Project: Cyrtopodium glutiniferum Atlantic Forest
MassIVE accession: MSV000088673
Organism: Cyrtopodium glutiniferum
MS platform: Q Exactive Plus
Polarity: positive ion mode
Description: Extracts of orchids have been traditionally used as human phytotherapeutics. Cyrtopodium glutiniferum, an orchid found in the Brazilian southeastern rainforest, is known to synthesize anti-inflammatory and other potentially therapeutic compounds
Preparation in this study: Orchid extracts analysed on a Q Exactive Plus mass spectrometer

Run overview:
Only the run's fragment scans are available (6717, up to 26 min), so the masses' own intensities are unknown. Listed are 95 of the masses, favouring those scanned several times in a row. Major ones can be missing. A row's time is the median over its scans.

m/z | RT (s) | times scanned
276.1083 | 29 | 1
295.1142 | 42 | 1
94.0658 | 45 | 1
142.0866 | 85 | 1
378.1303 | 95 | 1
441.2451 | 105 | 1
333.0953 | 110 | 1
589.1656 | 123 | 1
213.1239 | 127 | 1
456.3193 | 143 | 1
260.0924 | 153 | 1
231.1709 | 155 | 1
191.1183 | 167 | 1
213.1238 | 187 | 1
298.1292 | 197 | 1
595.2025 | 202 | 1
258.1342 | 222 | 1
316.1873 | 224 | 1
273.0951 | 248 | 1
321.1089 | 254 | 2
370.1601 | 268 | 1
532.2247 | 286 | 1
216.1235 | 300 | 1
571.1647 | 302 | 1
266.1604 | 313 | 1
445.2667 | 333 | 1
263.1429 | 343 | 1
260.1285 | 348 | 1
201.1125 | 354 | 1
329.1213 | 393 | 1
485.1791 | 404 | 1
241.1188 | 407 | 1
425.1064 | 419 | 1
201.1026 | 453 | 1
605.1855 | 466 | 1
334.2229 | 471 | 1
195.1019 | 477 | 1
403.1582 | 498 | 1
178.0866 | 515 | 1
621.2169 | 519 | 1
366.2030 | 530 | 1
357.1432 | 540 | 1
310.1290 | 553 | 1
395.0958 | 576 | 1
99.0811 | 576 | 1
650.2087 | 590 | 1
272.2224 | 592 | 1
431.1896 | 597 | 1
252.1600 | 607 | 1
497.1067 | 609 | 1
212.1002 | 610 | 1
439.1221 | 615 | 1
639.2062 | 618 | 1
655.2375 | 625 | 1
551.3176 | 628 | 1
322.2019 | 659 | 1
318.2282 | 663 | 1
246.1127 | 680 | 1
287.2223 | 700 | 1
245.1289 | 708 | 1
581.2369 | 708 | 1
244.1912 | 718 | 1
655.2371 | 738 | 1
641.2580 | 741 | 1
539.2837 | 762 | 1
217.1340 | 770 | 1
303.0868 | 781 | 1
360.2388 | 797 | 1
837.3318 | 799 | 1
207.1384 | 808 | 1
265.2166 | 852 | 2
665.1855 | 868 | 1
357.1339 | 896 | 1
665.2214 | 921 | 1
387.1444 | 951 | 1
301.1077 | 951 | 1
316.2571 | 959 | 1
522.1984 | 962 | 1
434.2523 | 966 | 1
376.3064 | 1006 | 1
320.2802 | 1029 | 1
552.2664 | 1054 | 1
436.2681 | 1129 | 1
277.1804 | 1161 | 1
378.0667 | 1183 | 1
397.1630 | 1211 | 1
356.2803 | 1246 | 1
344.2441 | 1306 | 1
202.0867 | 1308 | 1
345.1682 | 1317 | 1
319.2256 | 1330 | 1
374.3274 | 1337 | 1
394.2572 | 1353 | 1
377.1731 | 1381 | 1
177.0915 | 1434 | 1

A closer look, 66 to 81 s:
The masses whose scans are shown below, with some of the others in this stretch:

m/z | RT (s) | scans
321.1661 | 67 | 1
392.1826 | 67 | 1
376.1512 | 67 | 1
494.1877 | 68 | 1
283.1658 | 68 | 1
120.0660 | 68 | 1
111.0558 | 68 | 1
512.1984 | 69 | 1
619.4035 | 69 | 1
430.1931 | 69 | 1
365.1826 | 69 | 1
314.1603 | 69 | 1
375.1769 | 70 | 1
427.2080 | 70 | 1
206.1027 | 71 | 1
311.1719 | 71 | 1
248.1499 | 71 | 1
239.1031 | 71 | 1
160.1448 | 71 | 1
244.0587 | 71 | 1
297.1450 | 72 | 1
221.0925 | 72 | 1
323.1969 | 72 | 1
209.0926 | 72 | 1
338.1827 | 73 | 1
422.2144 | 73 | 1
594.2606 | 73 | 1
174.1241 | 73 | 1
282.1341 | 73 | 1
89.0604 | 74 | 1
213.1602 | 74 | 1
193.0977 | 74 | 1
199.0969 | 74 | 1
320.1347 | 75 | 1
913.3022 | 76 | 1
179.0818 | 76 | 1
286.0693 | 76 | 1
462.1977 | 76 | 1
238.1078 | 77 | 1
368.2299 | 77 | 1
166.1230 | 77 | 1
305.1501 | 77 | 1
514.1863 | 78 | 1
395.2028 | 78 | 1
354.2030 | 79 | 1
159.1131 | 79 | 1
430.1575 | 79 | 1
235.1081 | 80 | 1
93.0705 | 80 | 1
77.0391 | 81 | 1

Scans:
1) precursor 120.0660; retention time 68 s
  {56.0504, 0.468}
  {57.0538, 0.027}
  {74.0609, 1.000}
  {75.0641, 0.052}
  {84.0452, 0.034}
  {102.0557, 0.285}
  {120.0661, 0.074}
Likely formula C4H9NO3 ([M+H]+, ion C4H10NO3+). Class: Carboxylic acids and derivatives.
Fragment ions:
  120.0661 C4H10NO3+ (precursor)
  102.0557 C4H8NO2+ (loss of H2O)
  74.0609 C3H8NO+ (loss of CH2O2)
  56.0504 C3H6N+ (loss of CH2O2 + H2O)
Chance of each structure for C4H9NO3 [M+H]+:
  threonine, CC(O)C(N)C(=O)O: 16%
  something else: 84%

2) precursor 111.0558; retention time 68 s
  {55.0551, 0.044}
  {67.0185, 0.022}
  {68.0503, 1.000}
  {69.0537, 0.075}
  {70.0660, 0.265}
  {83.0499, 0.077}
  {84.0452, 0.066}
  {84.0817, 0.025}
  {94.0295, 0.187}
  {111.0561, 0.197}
Ion formula C5H7N2O+; adduct and structure open.
Fragment ions:
  111.0561 C5H7N2O+ (precursor)
  94.0295 C5H4NO+ (loss of NH3)
  84.0452 C4H6NO+ (loss of HCN)
  68.0503 C4H6N+ (loss of HNCO)
  55.0551 C4H7+ (loss of CN2O)

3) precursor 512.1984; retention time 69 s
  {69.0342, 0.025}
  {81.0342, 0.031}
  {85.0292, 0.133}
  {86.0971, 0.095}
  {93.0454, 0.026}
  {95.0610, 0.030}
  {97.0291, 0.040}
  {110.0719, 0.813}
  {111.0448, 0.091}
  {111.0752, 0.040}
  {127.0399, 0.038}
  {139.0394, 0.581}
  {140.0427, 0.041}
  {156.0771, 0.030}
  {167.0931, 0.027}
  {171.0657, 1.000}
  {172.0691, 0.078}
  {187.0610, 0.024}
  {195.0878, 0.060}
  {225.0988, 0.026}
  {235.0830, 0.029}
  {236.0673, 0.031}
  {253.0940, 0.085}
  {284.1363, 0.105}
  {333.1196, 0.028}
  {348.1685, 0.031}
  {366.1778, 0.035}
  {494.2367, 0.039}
Tentatively COc1cc(OC2OC(CO)C(O)C(O)C2O)cc(OC)c1OC1OC(CO)C(O)C(O)C1O or a related isomer (C20H30O14, [M+NH4]+).
Fragment ions:
  284.1363 C10H22NO8+
  253.0940 C9H17O8+
  195.0878 C7H15O6+
  171.0657 C8H11O4+
  139.0394 C7H7O3+
  111.0448 C6H7O2+
  97.0291 C5H5O2+
  85.0292 C4H5O2+

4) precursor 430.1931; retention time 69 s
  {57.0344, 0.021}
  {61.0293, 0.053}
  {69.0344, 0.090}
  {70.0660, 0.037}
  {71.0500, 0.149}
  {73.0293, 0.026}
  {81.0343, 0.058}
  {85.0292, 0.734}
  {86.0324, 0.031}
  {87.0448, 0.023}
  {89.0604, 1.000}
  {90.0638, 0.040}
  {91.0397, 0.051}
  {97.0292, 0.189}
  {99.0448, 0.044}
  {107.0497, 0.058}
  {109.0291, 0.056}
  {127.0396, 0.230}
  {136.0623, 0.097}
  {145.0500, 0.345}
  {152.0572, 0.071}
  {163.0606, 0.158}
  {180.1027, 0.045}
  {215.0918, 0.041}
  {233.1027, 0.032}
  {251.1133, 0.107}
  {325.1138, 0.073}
Likely formula C16H28O12 ([M+NH4]+, ion C16H32NO12+).
Fragment ions:
  325.1138 C12H21O10+
  251.1133 C10H19O7+
  215.0918 C10H15O5+
  180.1027 C10H14NO2+
  163.0606 C6H11O5+
  152.0572 C4H10NO5+
  145.0500 C6H9O4+
  127.0396 C6H7O3+
  109.0291 C6H5O2+
  107.0497 C7H7O+
  99.0448 C5H7O2+
  97.0292 C5H5O2+
  91.0397 C3H7O3+
  89.0604 C4H9O2+
  85.0292 C4H5O2+
  81.0343 C5H5O+
  71.0500 C4H7O+
  69.0344 C4H5O+
  61.0293 C2H5O2+

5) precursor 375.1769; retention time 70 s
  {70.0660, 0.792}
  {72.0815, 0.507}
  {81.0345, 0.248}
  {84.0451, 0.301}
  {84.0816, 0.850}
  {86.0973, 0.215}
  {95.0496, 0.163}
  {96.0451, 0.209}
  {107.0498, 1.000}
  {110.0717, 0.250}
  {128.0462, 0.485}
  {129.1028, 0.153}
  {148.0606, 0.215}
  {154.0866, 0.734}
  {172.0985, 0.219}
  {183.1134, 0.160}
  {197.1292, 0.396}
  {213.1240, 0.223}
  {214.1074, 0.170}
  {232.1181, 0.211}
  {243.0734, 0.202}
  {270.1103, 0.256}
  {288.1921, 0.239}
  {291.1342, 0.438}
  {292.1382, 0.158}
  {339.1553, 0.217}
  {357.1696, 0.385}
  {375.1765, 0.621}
Tentative composition C16H27N2O8+.
Fragment ions:
  375.1765 C16H27N2O8+ (precursor)
  213.1240 C10H17N2O3+
  197.1292 C10H17N2O2+
  183.1134 C9H15N2O2+
  172.0985 C8H14NO3+
  154.0866 C8H12NO2+
  148.0606 C5H10NO4+
  129.1028 C6H13N2O+
  107.0498 C7H7O+
  96.0451 C5H6NO+
  95.0496 C6H7O+
  86.0973 C5H12N+
  84.0816 C5H10N+
  84.0451 C4H6NO+
  81.0345 C5H5O+
  72.0815 C4H10N+
  70.0660 C4H8N+

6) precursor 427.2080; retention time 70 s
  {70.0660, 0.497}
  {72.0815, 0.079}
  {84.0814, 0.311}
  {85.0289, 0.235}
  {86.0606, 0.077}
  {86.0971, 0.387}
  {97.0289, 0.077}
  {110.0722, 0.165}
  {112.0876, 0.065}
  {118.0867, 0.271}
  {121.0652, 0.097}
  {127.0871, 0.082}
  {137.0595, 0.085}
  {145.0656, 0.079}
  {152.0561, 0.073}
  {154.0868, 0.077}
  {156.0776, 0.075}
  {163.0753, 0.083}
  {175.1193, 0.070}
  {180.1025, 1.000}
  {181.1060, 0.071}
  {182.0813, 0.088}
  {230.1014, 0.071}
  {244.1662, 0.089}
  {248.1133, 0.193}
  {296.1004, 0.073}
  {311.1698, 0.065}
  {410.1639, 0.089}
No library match. No formula scored well. By mass alone: 156.0776 C6H10N3O2+, 154.0868 C8H12NO2+, 127.0871 C6H11N2O+, 121.0652 C8H9O+, 118.0867 C5H12NO2+, 112.0876 C5H10N3+, 110.0722 C5H8N3+, 97.0289 C5H5O2+, 86.0971 C5H12N+, 86.0606 C4H8NO+, 85.0289 C4H5O2+, 84.0814 C5H10N+, 72.0815 C4H10N+, 70.0660 C4H8N+.

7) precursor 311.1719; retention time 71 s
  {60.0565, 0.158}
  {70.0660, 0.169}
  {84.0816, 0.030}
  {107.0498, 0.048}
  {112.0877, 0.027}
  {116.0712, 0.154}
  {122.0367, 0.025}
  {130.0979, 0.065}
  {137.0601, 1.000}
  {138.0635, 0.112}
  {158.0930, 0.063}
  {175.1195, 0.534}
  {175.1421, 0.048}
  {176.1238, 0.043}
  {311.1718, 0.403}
Likely formula C14H22N4O4 ([M+H]+, ion C14H23N4O4+). Class: Carboxylic acids and derivatives.
Fragment ions:
  311.1718 C14H23N4O4+ (precursor)
  175.1195 C6H15N4O2+
  158.0930 C6H12N3O2+
  137.0601 C8H9O2+
  130.0979 C5H12N3O+
  116.0712 C5H10NO2+
  107.0498 C7H7O+
  70.0660 C4H8N+
Chance of each structure for C14H22N4O4 [M+H]+:
  COc1cc(CNC(CCCNC(=N)N)C(=O)O)ccc1O: 33%
  COc1cc(CNC(=N)NCCCC(N)C(=O)O)ccc1O: 9%
  something else: 58%

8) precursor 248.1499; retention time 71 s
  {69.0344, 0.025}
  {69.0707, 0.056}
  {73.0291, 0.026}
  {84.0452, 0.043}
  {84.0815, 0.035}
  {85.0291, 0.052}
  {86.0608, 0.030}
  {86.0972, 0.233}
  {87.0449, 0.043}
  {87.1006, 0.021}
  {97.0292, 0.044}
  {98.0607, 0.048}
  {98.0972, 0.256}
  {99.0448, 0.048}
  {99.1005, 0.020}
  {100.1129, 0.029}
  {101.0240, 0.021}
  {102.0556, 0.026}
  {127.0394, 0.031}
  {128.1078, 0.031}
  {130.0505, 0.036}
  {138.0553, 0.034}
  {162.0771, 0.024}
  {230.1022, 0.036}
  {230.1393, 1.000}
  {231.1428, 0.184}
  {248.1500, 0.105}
Likely formula C11H21NO5 ([M+H]+, ion C11H22NO5+).
Fragment ions:
  248.1500 C11H22NO5+ (precursor)
  230.1393 C11H20NO4+ (loss of H2O)
  99.0448 C5H7O2+
  98.0972 C6H12N+
  98.0607 C5H8NO+
  97.0292 C5H5O2+
  87.0449 C4H7O2+
  86.0972 C5H12N+
  85.0291 C4H5O2+
  84.0452 C4H6NO+
  69.0707 C5H9+
Chance of each structure for C11H21NO5 [M+H]+:
  OCC1OC(O)(CN2CCCCC2)C(O)C1O: 12%
  2-(hydroxymethyl)-6-piperidin-1-yloxane-3,4,5-triol, OCC1OC(N2CCCCC2)C(O)C(O)C1O: 5%
  something else: 83%

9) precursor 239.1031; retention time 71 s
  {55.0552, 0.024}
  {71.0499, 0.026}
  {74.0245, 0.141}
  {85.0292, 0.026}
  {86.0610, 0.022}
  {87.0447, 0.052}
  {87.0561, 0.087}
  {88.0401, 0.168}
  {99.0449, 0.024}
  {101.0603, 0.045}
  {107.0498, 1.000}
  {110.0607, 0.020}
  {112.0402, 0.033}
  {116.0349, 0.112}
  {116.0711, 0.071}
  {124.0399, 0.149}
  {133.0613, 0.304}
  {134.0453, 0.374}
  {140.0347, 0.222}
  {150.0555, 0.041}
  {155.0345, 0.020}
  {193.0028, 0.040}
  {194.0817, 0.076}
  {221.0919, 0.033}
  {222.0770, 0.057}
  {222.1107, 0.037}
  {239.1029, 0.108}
Likely formula C11H14N2O4 ([M+H]+, ion C11H15N2O4+). A better scan would help confirm this.
Fragment ions:
  239.1029 C11H15N2O4+ (precursor)
  222.0770 C11H12NO4+ (loss of NH3)
  194.0817 C10H12NO3+ (loss of CH3NO)
  150.0555 C8H8NO2+ (loss of C3H7NO2)
  140.0347 C6H6NO3+ (loss of C5H9NO)
  134.0453 C4H8NO4+
  133.0613 C4H9N2O3+
  124.0399 C6H6NO2+
  116.0711 C5H10NO2+
  116.0349 C4H6NO3+
  107.0498 C7H7O+
  101.0603 C5H9O2+
  88.0401 C3H6NO2+
  87.0561 C3H7N2O+
  87.0447 C4H7O2+
  74.0245 C2H4NO2+

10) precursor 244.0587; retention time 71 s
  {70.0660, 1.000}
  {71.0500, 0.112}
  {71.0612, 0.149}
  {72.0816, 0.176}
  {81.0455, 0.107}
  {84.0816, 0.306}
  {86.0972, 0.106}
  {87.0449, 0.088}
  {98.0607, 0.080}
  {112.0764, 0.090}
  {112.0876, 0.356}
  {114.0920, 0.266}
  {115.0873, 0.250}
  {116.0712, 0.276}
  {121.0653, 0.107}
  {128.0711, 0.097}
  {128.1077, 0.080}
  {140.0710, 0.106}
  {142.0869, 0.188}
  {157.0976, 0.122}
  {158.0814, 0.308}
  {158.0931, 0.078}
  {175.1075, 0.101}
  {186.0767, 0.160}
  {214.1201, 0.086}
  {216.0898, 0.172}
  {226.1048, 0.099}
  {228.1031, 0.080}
Likely formula C8H15NO5 ([M+K]+, ion C8H15KNO5+). Class: Carboxylic acids and derivatives. This ion alone may not settle the call.
Fragment ions:
  186.0767 C8H12NO4+
  158.0814 C7H12NO3+ (loss of CH3KO2)
  142.0869 C7H12NO2+
  140.0710 C7H10NO2+
  128.0711 C6H10NO2+
  121.0653 C8H9O+
  116.0712 C5H10NO2+
  114.0920 C6H12NO+
  112.0764 C6H10NO+
  98.0607 C5H8NO+
  87.0449 C4H7O2+
  86.0972 C5H12N+
  84.0816 C5H10N+
  72.0816 C4H10N+
  71.0500 C4H7O+
  70.0660 C4H8N+

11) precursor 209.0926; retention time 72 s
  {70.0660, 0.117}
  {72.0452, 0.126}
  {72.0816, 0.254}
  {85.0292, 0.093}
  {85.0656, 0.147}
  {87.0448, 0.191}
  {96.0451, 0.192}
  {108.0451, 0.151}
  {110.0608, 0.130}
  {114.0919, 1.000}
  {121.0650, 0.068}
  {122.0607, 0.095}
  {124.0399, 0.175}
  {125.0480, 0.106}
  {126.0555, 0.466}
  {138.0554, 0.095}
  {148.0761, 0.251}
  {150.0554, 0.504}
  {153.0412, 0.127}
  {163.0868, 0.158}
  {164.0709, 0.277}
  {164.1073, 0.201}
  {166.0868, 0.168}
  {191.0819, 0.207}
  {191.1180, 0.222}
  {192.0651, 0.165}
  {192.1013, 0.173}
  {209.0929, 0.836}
Ion formula C10H13N2O3+; adduct and structure open.
Fragment ions:
  209.0929 C10H13N2O3+ (precursor)
  191.0819 C10H11N2O2+ (loss of H2O)
  166.0868 C9H12NO2+ (loss of HNCO)
  164.0709 C9H10NO2+ (loss of CH3NO)
  163.0868 C9H11N2O+ (loss of CH2O2)
  150.0554 C8H8NO2+ (loss of C2H5NO)
  148.0761 C9H10NO+ (loss of CH3NO2)
  138.0554 C7H8NO2+ (loss of C3H5NO)
  126.0555 C6H8NO2+ (loss of C4H5NO)
  125.0480 C6H7NO2+•
  124.0399 C6H6NO2+ (loss of C4H7NO)
  122.0607 C7H8NO+ (loss of C3H5NO2)
  121.0650 C8H9O+ (loss of C2H4N2O2)
  110.0608 C6H8NO+ (loss of C4H5NO2)
  108.0451 C6H6NO+
  96.0451 C5H6NO+
  87.0448 C4H7O2+
  85.0656 C5H9O+
  85.0292 C4H5O2+
  72.0816 C4H10N+
  72.0452 C3H6NO+
  70.0660 C4H8N+

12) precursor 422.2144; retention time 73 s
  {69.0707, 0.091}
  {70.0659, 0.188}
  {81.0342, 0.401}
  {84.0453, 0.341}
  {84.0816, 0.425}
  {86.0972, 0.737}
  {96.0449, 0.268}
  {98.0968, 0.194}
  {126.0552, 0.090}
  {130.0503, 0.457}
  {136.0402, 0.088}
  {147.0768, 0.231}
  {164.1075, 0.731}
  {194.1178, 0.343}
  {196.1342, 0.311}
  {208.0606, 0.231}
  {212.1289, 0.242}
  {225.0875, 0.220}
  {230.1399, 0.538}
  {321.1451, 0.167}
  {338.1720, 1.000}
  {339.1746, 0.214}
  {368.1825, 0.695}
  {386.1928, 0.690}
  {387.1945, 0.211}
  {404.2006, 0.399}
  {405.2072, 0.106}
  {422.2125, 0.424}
Likely formula C17H31N3O9 ([M+H]+, ion C17H32N3O9+). Class: Carboxylic acids and derivatives.
Fragment ions:
  422.2125 C17H32N3O9+ (precursor)
  338.1720 C16H24N3O5+
  230.1399 C11H20NO4+
  225.0875 C10H13N2O4+
  212.1289 C11H18NO3+
  196.1342 C11H18NO2+
  194.1178 C11H16NO2+
  164.1075 C10H14NO+
  147.0768 C5H11N2O3+
  136.0402 C7H6NO2+
  130.0503 C5H8NO3+
  126.0552 C6H8NO2+
  98.0968 C6H12N+
  96.0449 C5H6NO+
  86.0972 C5H12N+
  84.0816 C5H10N+
  84.0453 C4H6NO+
  81.0342 C5H5O+
  70.0659 C4H8N+
  69.0707 C5H9+

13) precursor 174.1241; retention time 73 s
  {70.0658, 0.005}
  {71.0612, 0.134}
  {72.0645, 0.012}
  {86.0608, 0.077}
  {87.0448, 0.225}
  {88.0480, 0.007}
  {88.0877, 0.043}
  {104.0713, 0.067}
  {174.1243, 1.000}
Likely formula C7H15N3O2 ([M+H]+, ion C7H16N3O2+).
Fragment ions:
  174.1243 C7H16N3O2+ (precursor)
  104.0713 C4H10NO2+ (loss of C3H6N2)
  88.0877 C3H10N3+ (loss of C4H6O2)
  87.0448 C4H7O2+ (loss of C3H9N3)
  86.0608 C4H8NO+ (loss of C3H8N2O)
  71.0612 C3H7N2+
Chance of each structure for C7H15N3O2 [M+H]+:
  4-[[amino(dimethylamino)methylidene]amino]butanoic acid, CN(C)C(N)=NCCCC(=O)O: 14%
  something else: 86%

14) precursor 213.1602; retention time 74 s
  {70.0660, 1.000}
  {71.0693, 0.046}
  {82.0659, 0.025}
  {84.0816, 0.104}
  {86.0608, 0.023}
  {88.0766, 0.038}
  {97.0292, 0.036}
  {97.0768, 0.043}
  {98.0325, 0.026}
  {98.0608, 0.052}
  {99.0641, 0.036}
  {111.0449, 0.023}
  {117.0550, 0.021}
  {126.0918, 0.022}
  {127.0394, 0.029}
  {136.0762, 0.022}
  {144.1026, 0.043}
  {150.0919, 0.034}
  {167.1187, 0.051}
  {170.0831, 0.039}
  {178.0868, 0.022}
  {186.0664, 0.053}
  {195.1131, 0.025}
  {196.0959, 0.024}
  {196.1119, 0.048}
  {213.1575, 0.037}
Likely formula C11H20N2O2 ([M+H]+, ion C11H21N2O2+).
Fragment ions:
  167.1187 C9H15N2O+ (loss of C2H6O)
  144.1026 C7H14NO2+ (loss of C4H7N)
  98.0608 C5H8NO+
  97.0768 C5H9N2+
  84.0816 C5H10N+
  70.0660 C4H8N+

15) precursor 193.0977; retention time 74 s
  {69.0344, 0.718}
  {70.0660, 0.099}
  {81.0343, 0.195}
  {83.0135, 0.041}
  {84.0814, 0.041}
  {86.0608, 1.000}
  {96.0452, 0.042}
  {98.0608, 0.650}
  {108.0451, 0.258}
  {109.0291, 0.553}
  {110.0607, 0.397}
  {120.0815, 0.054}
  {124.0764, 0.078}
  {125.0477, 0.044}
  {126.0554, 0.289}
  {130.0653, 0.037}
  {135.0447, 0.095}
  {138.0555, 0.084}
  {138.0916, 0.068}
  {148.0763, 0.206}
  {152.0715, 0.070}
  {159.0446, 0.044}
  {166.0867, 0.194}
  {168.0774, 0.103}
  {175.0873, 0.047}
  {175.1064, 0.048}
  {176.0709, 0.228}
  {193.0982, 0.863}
Ion formula C10H13N2O2+; adduct and structure open.
Fragment ions:
  193.0982 C10H13N2O2+ (precursor)
  176.0709 C10H10NO2+ (loss of NH3)
  175.0873 C10H11N2O+ (loss of H2O)
  166.0867 C9H12NO2+ (loss of HCN)
  152.0715 C8H10NO2+ (loss of C2H3N)
  148.0763 C9H10NO+ (loss of CH3NO)
  138.0916 C8H12NO+ (loss of C2HNO)
  138.0555 C7H8NO2+ (loss of C3H5N)
  135.0447 C8H7O2+ (loss of C2H6N2)
  126.0554 C6H8NO2+ (loss of C4H5N)
  124.0764 C7H10NO+ (loss of C3H3NO)
  120.0815 C8H10N+ (loss of C2H3NO2)
  110.0607 C6H8NO+ (loss of C4H5NO)
  109.0291 C6H5O2+ (loss of C4H8N2)
  108.0451 C6H6NO+ (loss of C4H7NO)
  98.0608 C5H8NO+ (loss of C5H5NO)
  96.0452 C5H6NO+ (loss of C5H7NO)
  86.0608 C4H8NO+
  84.0814 C5H10N+
  83.0135 C4H3O2+
  81.0343 C5H5O+
  70.0660 C4H8N+
  69.0344 C4H5O+

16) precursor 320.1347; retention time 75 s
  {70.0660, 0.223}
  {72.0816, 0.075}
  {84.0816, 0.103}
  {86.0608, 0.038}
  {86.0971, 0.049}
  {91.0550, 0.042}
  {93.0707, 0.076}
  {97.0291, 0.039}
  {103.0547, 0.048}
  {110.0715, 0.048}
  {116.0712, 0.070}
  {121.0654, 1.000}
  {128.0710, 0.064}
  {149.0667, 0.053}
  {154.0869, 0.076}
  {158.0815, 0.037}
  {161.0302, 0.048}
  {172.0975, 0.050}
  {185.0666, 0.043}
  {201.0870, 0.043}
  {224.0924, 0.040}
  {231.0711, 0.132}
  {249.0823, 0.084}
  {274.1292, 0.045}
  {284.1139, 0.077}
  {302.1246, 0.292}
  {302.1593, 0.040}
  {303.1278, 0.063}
Tentative composition C13H22NO8+.
Fragment ions:
  302.1246 C13H20NO7+ (loss of H2O)
  284.1139 C13H18NO6+ (loss of 2 H2O)
  274.1292 C12H20NO6+ (loss of CH2O2)
  185.0666 C5H13O7+
  172.0975 C8H14NO3+
  154.0869 C8H12NO2+
  128.0710 C6H10NO2+
  121.0654 C8H9O+
  116.0712 C5H10NO2+
  103.0547 C8H7+
  93.0707 C7H9+
  91.0550 C7H7+
  86.0971 C5H12N+
  84.0816 C5H10N+
  72.0816 C4H10N+
  70.0660 C4H8N+

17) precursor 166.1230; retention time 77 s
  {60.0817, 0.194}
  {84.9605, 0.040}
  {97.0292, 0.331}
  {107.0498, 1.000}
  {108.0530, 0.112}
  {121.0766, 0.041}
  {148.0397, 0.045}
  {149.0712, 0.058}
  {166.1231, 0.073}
Ion formula C10H16NO+; adduct and structure open.
Fragment ions:
  166.1231 C10H16NO+ (precursor)
  107.0498 C7H7O+ (loss of C3H9N)
  60.0817 C3H10N+

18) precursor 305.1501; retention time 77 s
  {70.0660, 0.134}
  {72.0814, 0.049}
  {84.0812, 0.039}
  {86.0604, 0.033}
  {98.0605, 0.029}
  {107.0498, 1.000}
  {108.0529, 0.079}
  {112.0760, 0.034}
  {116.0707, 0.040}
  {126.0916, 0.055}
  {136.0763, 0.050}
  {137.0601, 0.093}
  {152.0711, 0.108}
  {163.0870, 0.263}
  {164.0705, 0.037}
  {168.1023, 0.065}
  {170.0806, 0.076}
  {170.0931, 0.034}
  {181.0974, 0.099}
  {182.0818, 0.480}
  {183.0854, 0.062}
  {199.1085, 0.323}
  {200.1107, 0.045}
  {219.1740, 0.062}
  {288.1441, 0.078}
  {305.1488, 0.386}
Tentative composition C16H21N2O4+.
Fragment ions:
  305.1488 C16H21N2O4+ (precursor)
  199.1085 C9H15N2O3+
  182.0818 C9H12NO3+
  181.0974 C9H13N2O2+
  168.1023 C9H14NO2+
  163.0870 C9H11N2O+
  152.0711 C8H10NO2+
  137.0601 C8H9O2+
  136.0763 C8H10NO+
  126.0916 C7H12NO+
  107.0498 C7H7O+
  72.0814 C4H10N+
  70.0660 C4H8N+

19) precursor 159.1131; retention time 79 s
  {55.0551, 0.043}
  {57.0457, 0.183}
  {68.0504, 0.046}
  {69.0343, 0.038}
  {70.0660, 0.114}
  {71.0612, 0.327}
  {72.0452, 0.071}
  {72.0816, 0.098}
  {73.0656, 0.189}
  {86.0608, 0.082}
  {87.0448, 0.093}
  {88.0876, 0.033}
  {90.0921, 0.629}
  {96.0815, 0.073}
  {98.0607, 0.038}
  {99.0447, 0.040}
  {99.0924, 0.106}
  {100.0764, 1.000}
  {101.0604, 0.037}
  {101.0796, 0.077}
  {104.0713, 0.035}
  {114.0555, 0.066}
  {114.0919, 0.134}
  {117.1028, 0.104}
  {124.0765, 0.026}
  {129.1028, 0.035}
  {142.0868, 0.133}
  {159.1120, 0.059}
Likely formula C7H14N2O2 ([M+H]+, ion C7H15N2O2+).
Fragment ions:
  159.1120 C7H15N2O2+ (precursor)
  142.0868 C7H12NO2+ (loss of NH3)
  117.1028 C5H13N2O+ (loss of C2H2O)
  114.0919 C6H12NO+ (loss of CH3NO)
  114.0555 C5H8NO2+ (loss of C2H7N)
  100.0764 C5H10NO+ (loss of C2H5NO)
  99.0924 C5H11N2+ (loss of C2H4O2)
  99.0447 C5H7O2+ (loss of C2H8N2)
  96.0815 C6H10N+ (loss of CH5NO2)
  90.0921 C4H12NO+ (loss of C3H3NO)
  87.0448 C4H7O2+ (loss of C3H8N2)
  86.0608 C4H8NO+ (loss of C3H7NO)
  73.0656 C4H9O+ (loss of C3H6N2O)
  72.0816 C4H10N+ (loss of C3H5NO2)
  72.0452 C3H6NO+ (loss of C4H9NO)
  71.0612 C3H7N2+ (loss of C4H8O2)
  70.0660 C4H8N+ (loss of C3H7NO2)
  68.0504 C4H6N+ (loss of C3H9NO2)
  57.0457 C2H5N2+
  55.0551 C4H7+

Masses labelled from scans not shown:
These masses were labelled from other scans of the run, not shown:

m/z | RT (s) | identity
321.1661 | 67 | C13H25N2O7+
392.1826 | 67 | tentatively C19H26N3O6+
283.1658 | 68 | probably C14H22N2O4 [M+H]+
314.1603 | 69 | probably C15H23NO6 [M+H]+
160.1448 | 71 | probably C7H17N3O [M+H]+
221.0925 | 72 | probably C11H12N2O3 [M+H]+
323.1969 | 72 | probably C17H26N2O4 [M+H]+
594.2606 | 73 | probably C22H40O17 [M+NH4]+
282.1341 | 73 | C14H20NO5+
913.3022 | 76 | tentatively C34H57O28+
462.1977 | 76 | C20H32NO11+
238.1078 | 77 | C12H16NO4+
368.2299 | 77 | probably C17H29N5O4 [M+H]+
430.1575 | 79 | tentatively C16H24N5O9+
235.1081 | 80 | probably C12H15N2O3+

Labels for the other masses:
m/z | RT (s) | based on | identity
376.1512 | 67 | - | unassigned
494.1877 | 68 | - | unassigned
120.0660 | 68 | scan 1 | probably C4H9NO3 [M+H]+
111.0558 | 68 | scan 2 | C5H7N2O+
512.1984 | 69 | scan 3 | tentatively COc1cc(OC2OC(CO)C(O)C(O)C2O)cc(OC)c1OC1OC(CO)C(O)C(O)C1O or an isomer, C20H30O14 [M+NH4]+
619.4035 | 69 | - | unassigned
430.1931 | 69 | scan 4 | probably C16H28O12 [M+NH4]+
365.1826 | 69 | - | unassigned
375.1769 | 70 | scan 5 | tentatively C16H27N2O8+
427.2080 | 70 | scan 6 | unassigned
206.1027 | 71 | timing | probably [M+H]+ of the molecule that gives 244.0587 (C8H15NO5)
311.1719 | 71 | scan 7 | probably C14H22N4O4 [M+H]+
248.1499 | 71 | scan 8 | probably C11H21NO5 [M+H]+
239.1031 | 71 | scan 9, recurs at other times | probably C11H14N2O4 [M+H]+ (perhaps background, or a peak's tail)
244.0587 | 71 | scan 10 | probably C8H15NO5 [M+K]+
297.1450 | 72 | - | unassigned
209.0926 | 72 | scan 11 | C10H13N2O3+
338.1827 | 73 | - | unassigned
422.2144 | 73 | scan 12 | probably C17H31N3O9 [M+H]+
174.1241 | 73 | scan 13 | probably C7H15N3O2 [M+H]+
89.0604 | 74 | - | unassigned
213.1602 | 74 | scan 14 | probably C11H20N2O2 [M+H]+
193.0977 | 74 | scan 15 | C10H13N2O2+
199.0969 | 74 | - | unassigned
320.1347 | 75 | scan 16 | tentatively C13H22NO8+
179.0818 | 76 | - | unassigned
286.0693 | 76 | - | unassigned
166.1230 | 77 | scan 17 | C10H16NO+
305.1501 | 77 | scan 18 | tentatively C16H21N2O4+
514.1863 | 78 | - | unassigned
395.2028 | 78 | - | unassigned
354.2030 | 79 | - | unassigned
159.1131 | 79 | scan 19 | probably C7H14N2O2 [M+H]+
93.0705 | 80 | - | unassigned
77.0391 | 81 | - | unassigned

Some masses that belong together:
- At 71 s, 2 masses probably come from one molecule, C8H15NO5: 244.0587 [M+K]+ and 206.1027 [M+H]+.